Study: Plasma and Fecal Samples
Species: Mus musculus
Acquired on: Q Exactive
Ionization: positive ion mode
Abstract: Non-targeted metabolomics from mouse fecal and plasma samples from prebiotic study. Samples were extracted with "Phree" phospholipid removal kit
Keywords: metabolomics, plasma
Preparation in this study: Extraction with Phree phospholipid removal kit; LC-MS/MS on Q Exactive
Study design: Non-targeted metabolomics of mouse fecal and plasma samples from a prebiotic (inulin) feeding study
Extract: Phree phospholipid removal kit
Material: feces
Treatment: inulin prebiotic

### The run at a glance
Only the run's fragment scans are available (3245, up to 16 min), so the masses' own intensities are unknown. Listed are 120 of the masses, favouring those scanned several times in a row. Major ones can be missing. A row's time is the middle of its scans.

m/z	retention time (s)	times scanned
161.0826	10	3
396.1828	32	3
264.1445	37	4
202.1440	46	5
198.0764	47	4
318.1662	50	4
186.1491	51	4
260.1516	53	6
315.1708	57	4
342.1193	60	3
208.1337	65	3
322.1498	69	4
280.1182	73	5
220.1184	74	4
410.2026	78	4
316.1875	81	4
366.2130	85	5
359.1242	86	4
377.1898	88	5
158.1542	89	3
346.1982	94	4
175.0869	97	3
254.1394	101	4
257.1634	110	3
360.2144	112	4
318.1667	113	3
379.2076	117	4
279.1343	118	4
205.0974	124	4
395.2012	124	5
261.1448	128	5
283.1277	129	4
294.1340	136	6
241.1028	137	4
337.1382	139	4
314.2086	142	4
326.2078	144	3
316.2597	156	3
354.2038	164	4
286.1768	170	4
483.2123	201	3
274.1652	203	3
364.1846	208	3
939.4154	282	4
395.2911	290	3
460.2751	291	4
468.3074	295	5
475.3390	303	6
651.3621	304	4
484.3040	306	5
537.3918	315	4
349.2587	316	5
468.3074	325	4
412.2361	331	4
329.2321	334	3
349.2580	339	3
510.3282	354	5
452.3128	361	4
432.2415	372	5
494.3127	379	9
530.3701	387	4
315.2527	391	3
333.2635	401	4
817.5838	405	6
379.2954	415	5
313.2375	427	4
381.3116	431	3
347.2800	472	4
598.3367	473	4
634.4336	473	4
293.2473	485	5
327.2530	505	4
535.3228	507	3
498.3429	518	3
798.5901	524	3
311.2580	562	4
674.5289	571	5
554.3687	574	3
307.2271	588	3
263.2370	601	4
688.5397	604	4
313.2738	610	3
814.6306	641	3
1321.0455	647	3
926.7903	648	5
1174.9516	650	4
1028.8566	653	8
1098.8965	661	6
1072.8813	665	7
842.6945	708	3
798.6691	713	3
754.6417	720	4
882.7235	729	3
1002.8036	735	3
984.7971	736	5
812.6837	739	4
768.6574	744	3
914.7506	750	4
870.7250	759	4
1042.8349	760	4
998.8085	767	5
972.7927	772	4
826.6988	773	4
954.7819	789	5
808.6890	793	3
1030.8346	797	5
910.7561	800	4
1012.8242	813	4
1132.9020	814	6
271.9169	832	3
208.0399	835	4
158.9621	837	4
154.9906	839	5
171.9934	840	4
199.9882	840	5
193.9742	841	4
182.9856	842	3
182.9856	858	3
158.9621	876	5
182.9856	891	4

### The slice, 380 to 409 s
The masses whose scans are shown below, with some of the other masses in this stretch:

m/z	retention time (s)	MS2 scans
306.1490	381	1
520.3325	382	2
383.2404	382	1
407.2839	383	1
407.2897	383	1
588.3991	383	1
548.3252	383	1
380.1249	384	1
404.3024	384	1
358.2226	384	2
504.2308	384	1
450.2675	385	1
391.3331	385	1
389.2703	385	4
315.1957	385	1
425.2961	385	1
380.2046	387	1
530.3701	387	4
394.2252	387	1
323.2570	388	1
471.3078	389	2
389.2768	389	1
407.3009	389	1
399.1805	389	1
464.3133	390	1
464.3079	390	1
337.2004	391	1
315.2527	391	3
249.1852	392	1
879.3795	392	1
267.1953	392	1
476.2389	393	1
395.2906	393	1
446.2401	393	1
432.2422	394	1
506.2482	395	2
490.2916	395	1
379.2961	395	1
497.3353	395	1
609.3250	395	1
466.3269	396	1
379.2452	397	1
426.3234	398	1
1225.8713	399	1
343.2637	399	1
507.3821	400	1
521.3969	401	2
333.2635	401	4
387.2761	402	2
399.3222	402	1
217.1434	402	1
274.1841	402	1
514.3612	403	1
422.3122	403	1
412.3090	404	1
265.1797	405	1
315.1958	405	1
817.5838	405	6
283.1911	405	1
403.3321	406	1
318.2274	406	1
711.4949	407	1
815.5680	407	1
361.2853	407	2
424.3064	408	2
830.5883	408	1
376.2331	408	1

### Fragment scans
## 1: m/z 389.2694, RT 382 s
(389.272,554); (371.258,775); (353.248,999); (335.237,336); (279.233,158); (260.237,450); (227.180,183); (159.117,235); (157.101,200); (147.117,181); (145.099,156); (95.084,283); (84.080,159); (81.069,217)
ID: Mass differences fit H2O to 371.258, 2 H2O to 353.248, 3 H2O to 335.237. Small ions: 159.117 C12H15+, 157.101 C12H13+, 147.117 C11H15+.

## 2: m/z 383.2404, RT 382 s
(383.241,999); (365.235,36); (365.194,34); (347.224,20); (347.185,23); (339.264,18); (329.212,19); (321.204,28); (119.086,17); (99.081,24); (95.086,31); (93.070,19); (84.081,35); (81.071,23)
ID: Small ions: 119.086 C9H11+, 99.081 C6H11O+, 95.086 C7H11+, 93.070 C7H9+, 84.081 C5H10N+, 81.071 C6H9+.

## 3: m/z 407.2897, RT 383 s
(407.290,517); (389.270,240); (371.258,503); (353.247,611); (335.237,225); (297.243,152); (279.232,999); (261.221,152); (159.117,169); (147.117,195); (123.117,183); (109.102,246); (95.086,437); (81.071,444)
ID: Small ions: 159.117 C12H15+, 147.117 C11H15+, 123.117 C9H15+, 109.102 C8H13+, 95.086 C7H11+, 81.071 C6H9+.

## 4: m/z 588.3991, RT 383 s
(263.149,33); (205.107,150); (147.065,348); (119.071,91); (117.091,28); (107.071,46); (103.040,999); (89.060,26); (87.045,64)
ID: Ion formula probably C27H58NO12+.
Fragment ions: 87.045 C4H7O2+ | 103.040 C4H7O3+ | 107.071 C4H11O3+ | 119.071 C5H11O3+ | 147.065 C6H11O4+ | 205.107 C9H17O5+

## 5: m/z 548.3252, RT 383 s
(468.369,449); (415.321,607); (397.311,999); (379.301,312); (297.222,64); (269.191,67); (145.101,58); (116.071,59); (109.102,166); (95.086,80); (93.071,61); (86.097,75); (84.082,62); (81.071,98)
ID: Ion formula C27H50NO8S+; adduct and structure open.

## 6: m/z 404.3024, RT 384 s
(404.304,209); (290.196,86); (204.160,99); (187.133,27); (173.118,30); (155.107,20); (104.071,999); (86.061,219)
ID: Ion formula probably C21H42NO6+. Another ion of the same compound would help confirm this.
Fragment ions: 86.061 C4H8NO+ | 104.071 C4H10NO2+ | 204.160 C10H22NO3+ | 290.196 C14H28NO5+ | 404.304 precursor

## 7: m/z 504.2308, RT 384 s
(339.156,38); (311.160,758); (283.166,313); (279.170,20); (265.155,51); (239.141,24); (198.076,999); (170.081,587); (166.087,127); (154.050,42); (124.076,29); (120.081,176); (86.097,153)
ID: Small ions: 120.081 C8H10N+, 86.097 C5H12N+.

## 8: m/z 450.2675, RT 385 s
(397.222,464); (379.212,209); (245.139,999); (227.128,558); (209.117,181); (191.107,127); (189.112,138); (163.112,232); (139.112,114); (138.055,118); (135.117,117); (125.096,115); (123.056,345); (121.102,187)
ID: Ion formula probably C21H40NO9+.
Fragment ions: 121.102 C9H13+ | 125.096 C8H13O+ | 135.117 C10H15+ | 139.112 C9H15O+ | 163.112 C11H15O+ | 189.112 C9H17O4+ | 191.107 C12H15O2+ | 209.117 C12H17O3+ | 227.128 C12H19O4+ | 245.139 C12H21O5+ | 379.212 C21H31O6+ | 397.222 C21H33O7+ loss of 2 H2O + NH3

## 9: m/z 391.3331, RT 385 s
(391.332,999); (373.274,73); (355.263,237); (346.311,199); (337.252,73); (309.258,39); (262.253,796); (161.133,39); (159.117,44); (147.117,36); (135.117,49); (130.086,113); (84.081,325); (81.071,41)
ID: Small ions: 159.117 C12H15+, 135.117 C10H15+, 130.086 C6H12NO2+, 84.081 C5H10N+, 81.071 C6H9+. Candidate ion formulas, none certain: C24H43N2O2+ 0.18.

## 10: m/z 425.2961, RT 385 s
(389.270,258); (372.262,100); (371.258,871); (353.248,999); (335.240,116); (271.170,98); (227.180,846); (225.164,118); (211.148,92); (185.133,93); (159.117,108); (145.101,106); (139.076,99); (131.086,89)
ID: Small ions: 159.117 C12H15+, 145.101 C11H13+, 131.086 C10H11+.

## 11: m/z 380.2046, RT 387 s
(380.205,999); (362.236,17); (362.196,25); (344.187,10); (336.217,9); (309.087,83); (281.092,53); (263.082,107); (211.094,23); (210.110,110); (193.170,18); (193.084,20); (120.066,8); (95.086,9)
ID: C18H31NNaO6+; most likely C18H31NO6 as [M+Na]+. No structure assigned.

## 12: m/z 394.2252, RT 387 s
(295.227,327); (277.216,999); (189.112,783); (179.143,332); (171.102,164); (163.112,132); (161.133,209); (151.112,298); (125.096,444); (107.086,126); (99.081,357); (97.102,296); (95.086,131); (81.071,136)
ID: Small ions: 161.133 C12H17+, 125.096 C8H13O+, 107.086 C8H11+, 99.081 C6H11O+, 97.102 C7H13+, 95.086 C7H11+, 81.071 C6H9+.

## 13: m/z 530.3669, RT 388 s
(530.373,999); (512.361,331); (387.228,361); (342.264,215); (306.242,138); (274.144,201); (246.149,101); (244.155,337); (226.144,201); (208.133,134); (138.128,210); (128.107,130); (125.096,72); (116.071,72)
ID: Ion formula probably C28H52NO8+.
Fragment ions: 116.071 C5H10NO2+ | 125.096 C8H13O+ | 128.107 C7H14NO+ | 138.128 C9H16N+ | 208.133 C12H18NO2+ | 226.144 C12H20NO3+ | 244.155 C12H22NO4+ | 246.149 C15H20NO2+ | 274.144 C16H20NO3+ | 306.242 C19H32NO2+ | 342.264 C19H36NO4+ | 512.361 C28H50NO7+ loss of H2O | 530.373 precursor

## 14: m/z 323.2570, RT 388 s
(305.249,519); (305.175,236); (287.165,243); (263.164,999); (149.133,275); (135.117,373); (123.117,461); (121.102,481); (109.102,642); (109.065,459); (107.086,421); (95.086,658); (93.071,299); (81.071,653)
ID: C20H35O3+; most likely C20H34O3 as [M+H]+. No structure assigned.
Fragment ions: 81.071 C6H9+ | 93.071 C7H9+ | 95.086 C7H11+ | 107.086 C8H11+ | 109.065 C7H9O+ | 109.102 C8H13+ | 121.102 C9H13+ | 123.117 C9H15+ | 135.117 C10H15+ | 149.133 C11H17+ | 305.249 C20H33O2+ loss of H2O

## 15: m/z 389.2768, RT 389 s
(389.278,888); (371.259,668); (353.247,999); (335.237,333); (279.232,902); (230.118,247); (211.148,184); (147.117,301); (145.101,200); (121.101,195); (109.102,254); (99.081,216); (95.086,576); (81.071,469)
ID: Small ions: 147.117 C11H15+, 145.101 C11H13+, 121.101 C9H13+, 109.102 C8H13+, 99.081 C6H11O+, 95.086 C7H11+, 81.071 C6H9+.

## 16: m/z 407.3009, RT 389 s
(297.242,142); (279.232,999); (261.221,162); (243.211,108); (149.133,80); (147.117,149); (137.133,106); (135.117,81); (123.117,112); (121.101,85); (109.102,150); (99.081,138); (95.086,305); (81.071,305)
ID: C21H43O7+; most likely C21H42O7 as [M+H]+. No structure assigned.
Fragment ions: 81.071 C6H9+ | 95.086 C7H11+ | 99.081 C6H11O+ | 109.102 C8H13+ | 121.101 C9H13+ | 123.117 C9H15+ | 135.117 C10H15+ | 137.133 C10H17+ | 147.117 C11H15+ | 149.133 C11H17+ | 243.211 C18H27+ | 261.221 C18H29O+ | 279.232 C18H31O2+ | 297.242 C18H33O3+

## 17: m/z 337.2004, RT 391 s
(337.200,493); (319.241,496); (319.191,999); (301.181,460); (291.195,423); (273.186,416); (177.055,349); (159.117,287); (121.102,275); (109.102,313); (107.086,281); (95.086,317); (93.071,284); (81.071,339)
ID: Ion formula C19H29O5+; adduct and structure open.
Fragment ions: 81.071 C6H9+ | 93.071 C7H9+ | 95.086 C7H11+ | 107.086 C8H11+ | 109.102 C8H13+ | 121.102 C9H13+ | 159.117 C12H15+ | 177.055 C10H9O3+ | 273.186 C18H25O2+ loss of CH2O2 + H2O | 291.195 C18H27O3+ loss of CH2O2 | 301.181 C19H25O3+ loss of 2 H2O | 319.191 C19H27O4+ loss of H2O | 337.200 precursor
Ranked candidates for C19H28O5 [M+H]+: 2,3-Seco-5-androstan-17-one-2,3-dicarboxylic acid, CC12CCC3C(CCC(CC(=O)O)C3(C)CC(=O)O)C1CCC2=O (0.06) | CC1(CCC(=O)O)C(=O)CCC2C1CCC1(C)C(C(=O)O)CCC21 (0.04) | not listed (0.90)

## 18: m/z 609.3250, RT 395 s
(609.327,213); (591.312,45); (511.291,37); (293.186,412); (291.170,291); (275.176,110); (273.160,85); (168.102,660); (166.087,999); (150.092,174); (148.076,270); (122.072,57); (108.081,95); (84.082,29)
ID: C33H45N4O7+; most likely C33H44N4O7 as [M+H]+. No structure assigned. Class: Tetrapyrroles and derivatives.
Fragment ions: 108.081 C7H10N+ | 122.072 C6H8N3+ | 148.076 C9H10NO+ | 150.092 C9H12NO+ | 166.087 C9H12NO2+ | 168.102 C9H14NO2+ | 273.160 C16H21N2O2+ | 275.176 C16H23N2O2+ | 291.170 C16H23N2O3+ | 293.186 C16H25N2O3+ | 609.327 precursor

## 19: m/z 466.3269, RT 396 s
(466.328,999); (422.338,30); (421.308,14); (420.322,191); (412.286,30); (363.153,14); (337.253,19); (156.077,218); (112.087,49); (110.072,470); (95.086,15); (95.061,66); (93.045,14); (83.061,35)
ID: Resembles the [M+H]+ spectrum of FA 18:1 amide of histidine (m/z 420.3221); the precursor differs by +CH2O2. So [M+H]+ of C25H43N3O5. The link is tentative.
Fragment ions: 83.061 C4H7N2+ | 93.045 C5H5N2+ | 95.061 C5H7N2+ | 95.086 C7H11+ | 110.072 C5H8N3+ | 156.077 C6H10N3O2+ | 420.322 C24H42N3O3+ loss of CH2O2 | 466.328 precursor

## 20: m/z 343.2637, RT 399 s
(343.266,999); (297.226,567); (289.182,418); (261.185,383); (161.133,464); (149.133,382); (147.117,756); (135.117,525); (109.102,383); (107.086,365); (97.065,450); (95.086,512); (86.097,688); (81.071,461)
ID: Small ions: 161.133 C12H17+, 149.133 C11H17+, 147.117 C11H15+, 135.117 C10H15+, 109.102 C8H13+, 107.086 C8H11+, 97.065 C6H9O+, 95.086 C7H11+, 86.097 C5H12N+, 81.071 C6H9+.

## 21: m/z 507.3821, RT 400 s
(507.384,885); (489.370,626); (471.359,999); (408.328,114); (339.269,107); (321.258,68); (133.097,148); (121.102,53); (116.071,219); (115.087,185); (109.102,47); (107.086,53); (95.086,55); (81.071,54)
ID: [M+H]+ of Ornithine-HDCA (C29H50N2O5); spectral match. C1C(O)CCC2(C)C1C(O)CC1C3CCC(C(C)CCC(=O)NC(CCCN)C(=O)O)C3(C)CCC12 The isomer Ornithine-UDCA (CC(CCC(=O)NC(CCCN)C(=O)O)C1CCC2C3C(O)CC4CC(O)CCC4(C)C3CCC12C) fits about as well.
Fragment ions: 81.071 C6H9+ | 95.086 C7H11+ | 107.086 C8H11+ | 115.087 C5H11N2O+ | 116.071 C5H10NO2+ | 121.102 C9H13+ | 133.097 C5H13N2O2+ | 408.328 C28H42NO+ | 471.359 C29H47N2O3+ loss of 2 H2O | 489.370 C29H49N2O4+ loss of H2O | 507.384 precursor

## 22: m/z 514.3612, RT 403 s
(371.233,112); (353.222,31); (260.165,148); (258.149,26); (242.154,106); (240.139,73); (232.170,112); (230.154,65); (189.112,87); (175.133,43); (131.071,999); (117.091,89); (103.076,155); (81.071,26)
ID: C24H52NO10+; most likely C24H48O10 as [M+NH4]+. No structure assigned.
Fragment ions: 103.076 C5H11O2+ | 117.091 C6H13O2+ | 131.071 C6H11O3+ | 175.133 C9H19O3+ | 189.112 C9H17O4+ | 230.154 C15H20NO+ | 232.170 C15H22NO+ | 240.139 C16H18NO+ | 242.154 C16H20NO+ | 260.165 C16H22NO2+
Ranked candidates for C24H48O10 [M+NH4]+: CC(O)COC(C)COC(C)COC(C)COC(C)COC(C)COC(C)COC(C)C(=O)O (in silico) (0.12) | CC(O)COC(C)COC(C)COC(C)C(=O)OC(C)COC(C)COC(C)COC(C)CO (0.07) | CC(O)COC(C)COC(C)COC(C)COC(C)COC(C)COC(C)COCCC(=O)O (0.05) | not listed (0.76)

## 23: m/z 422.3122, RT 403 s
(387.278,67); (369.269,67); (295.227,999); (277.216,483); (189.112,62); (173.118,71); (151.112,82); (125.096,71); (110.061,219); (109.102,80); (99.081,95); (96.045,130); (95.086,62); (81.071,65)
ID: Ion formula C21H44NO7+; adduct and structure open. Class: Fatty Acyls.
Fragment ions: 81.071 C6H9+ | 95.086 C7H11+ | 99.081 C6H11O+ | 109.102 C8H13+ | 125.096 C8H13O+ | 151.112 C10H15O+ | 173.118 C9H17O3+ | 189.112 C9H17O4+ | 277.216 C18H29O2+ | 295.227 C18H31O3+

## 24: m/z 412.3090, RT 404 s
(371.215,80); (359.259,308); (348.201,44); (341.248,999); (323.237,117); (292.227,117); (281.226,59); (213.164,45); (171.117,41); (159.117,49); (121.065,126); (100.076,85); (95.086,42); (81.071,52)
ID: Small ions: 121.065 C8H9O+, 100.076 C5H10NO+, 81.071 C6H9+.

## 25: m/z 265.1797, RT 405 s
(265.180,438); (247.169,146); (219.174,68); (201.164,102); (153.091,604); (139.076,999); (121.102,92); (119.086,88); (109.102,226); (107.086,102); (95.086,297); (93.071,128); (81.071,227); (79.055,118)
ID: Ion formula C16H25O3+; adduct and structure open.
Fragment ions: 79.055 C6H7+ | 81.071 C6H9+ | 93.071 C7H9+ | 95.086 C7H11+ | 107.086 C8H11+ | 109.102 C8H13+ | 119.086 C9H11+ | 121.102 C9H13+ | 139.076 C8H11O2+ | 153.091 C9H13O2+ | 201.164 C15H21+ loss of CH2O2 + H2O | 219.174 C15H23O+ loss of CH2O2 | 247.169 C16H23O2+ loss of H2O | 265.180 precursor

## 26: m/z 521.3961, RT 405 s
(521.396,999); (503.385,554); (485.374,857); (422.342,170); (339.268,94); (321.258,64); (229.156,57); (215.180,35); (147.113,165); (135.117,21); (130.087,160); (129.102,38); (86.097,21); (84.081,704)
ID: C30H53N2O5+; most likely C30H52N2O5 as [M+H]+. No structure assigned. Class: Steroids and steroid derivatives.
Fragment ions: 84.081 C5H10N+ | 129.102 C6H13N2O+ | 130.087 C6H12NO2+ | 147.113 C6H15N2O2+ | 215.180 C16H23+ | 229.156 C11H21N2O3+ | 422.342 C29H44NO+ | 485.374 C30H49N2O3+ loss of 2 H2O | 503.385 C30H51N2O4+ loss of H2O | 521.396 precursor

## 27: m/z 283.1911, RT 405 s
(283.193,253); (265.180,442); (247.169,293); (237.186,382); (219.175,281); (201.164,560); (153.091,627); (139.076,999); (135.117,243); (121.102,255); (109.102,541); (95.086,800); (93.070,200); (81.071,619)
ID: Ion formula C16H27O4+; adduct and structure open.
Fragment ions: 81.071 C6H9+ | 93.070 C7H9+ | 95.086 C7H11+ | 109.102 C8H13+ | 121.102 C9H13+ | 135.117 C10H15+ | 139.076 C8H11O2+ | 153.091 C9H13O2+ | 201.164 C15H21+ | 219.175 C15H23O+ loss of CH2O2 + H2O | 237.186 C15H25O2+ loss of CH2O2 | 247.169 C16H23O2+ loss of 2 H2O | 265.180 C16H25O3+ loss of H2O | 283.193 precursor

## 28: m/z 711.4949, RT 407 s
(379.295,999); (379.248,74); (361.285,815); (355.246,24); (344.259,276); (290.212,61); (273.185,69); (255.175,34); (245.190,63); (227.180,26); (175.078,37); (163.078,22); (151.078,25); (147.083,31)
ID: Candidate ion formulas, none certain: C42H67N2O7+ 0.11.

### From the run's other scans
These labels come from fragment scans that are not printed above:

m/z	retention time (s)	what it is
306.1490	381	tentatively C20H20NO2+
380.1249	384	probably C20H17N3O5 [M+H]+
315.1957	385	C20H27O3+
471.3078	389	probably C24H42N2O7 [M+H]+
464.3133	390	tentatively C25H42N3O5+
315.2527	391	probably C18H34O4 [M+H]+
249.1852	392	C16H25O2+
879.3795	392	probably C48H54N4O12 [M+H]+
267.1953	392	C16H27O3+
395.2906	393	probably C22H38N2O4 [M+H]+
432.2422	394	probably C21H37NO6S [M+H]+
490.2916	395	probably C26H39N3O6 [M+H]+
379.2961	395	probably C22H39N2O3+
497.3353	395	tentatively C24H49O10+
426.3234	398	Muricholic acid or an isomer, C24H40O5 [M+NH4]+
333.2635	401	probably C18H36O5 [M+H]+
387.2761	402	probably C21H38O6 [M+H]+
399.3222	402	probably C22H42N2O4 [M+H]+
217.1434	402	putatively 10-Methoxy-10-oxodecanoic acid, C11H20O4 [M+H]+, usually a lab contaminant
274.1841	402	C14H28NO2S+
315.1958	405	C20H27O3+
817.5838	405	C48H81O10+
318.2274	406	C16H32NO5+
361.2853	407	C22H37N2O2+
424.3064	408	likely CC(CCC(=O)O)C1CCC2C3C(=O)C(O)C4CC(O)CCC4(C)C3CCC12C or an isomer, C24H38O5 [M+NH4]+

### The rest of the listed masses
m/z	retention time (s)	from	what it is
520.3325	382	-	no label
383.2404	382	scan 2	no label
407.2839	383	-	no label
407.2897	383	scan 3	no label
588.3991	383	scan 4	tentatively C27H58NO12+
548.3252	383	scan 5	probably C27H50NO8S+
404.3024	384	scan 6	tentatively C21H42NO6+
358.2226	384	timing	probably [M+H]+ of the molecule that gives 380.2046 (C18H31NO6)
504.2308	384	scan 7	no label
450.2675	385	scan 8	tentatively C21H40NO9+
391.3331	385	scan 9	no label
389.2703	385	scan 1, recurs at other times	no label (perhaps background, or a peak's tail)
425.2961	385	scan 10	no label
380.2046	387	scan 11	probably C18H31NO6 [M+Na]+
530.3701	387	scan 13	tentatively C28H52NO8+
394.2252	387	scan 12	no label
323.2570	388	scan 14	probably C20H34O3 [M+H]+
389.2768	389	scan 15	no label
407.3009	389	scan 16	probably C21H42O7 [M+H]+
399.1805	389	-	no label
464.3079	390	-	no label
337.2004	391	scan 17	C19H29O5+
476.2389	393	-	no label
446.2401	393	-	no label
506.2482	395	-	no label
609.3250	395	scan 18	probably C33H44N4O7 [M+H]+
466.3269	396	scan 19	probably C25H43N3O5 [M+H]+
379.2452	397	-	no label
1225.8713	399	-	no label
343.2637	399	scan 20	no label
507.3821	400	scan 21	putatively Ornithine-HDCA or an isomer, C29H50N2O5 [M+H]+
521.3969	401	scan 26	probably C30H52N2O5 [M+H]+
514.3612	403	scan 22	probably C24H48O10 [M+NH4]+
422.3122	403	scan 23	C21H44NO7+
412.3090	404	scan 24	no label
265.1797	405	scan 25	C16H25O3+
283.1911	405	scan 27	C16H27O4+
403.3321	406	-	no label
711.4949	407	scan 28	no label
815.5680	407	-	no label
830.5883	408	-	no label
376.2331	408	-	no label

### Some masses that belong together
- At 387 s, 2 masses probably come from one molecule, C18H31NO6: 380.2046 [M+Na]+ and 358.2226 [M+H]+.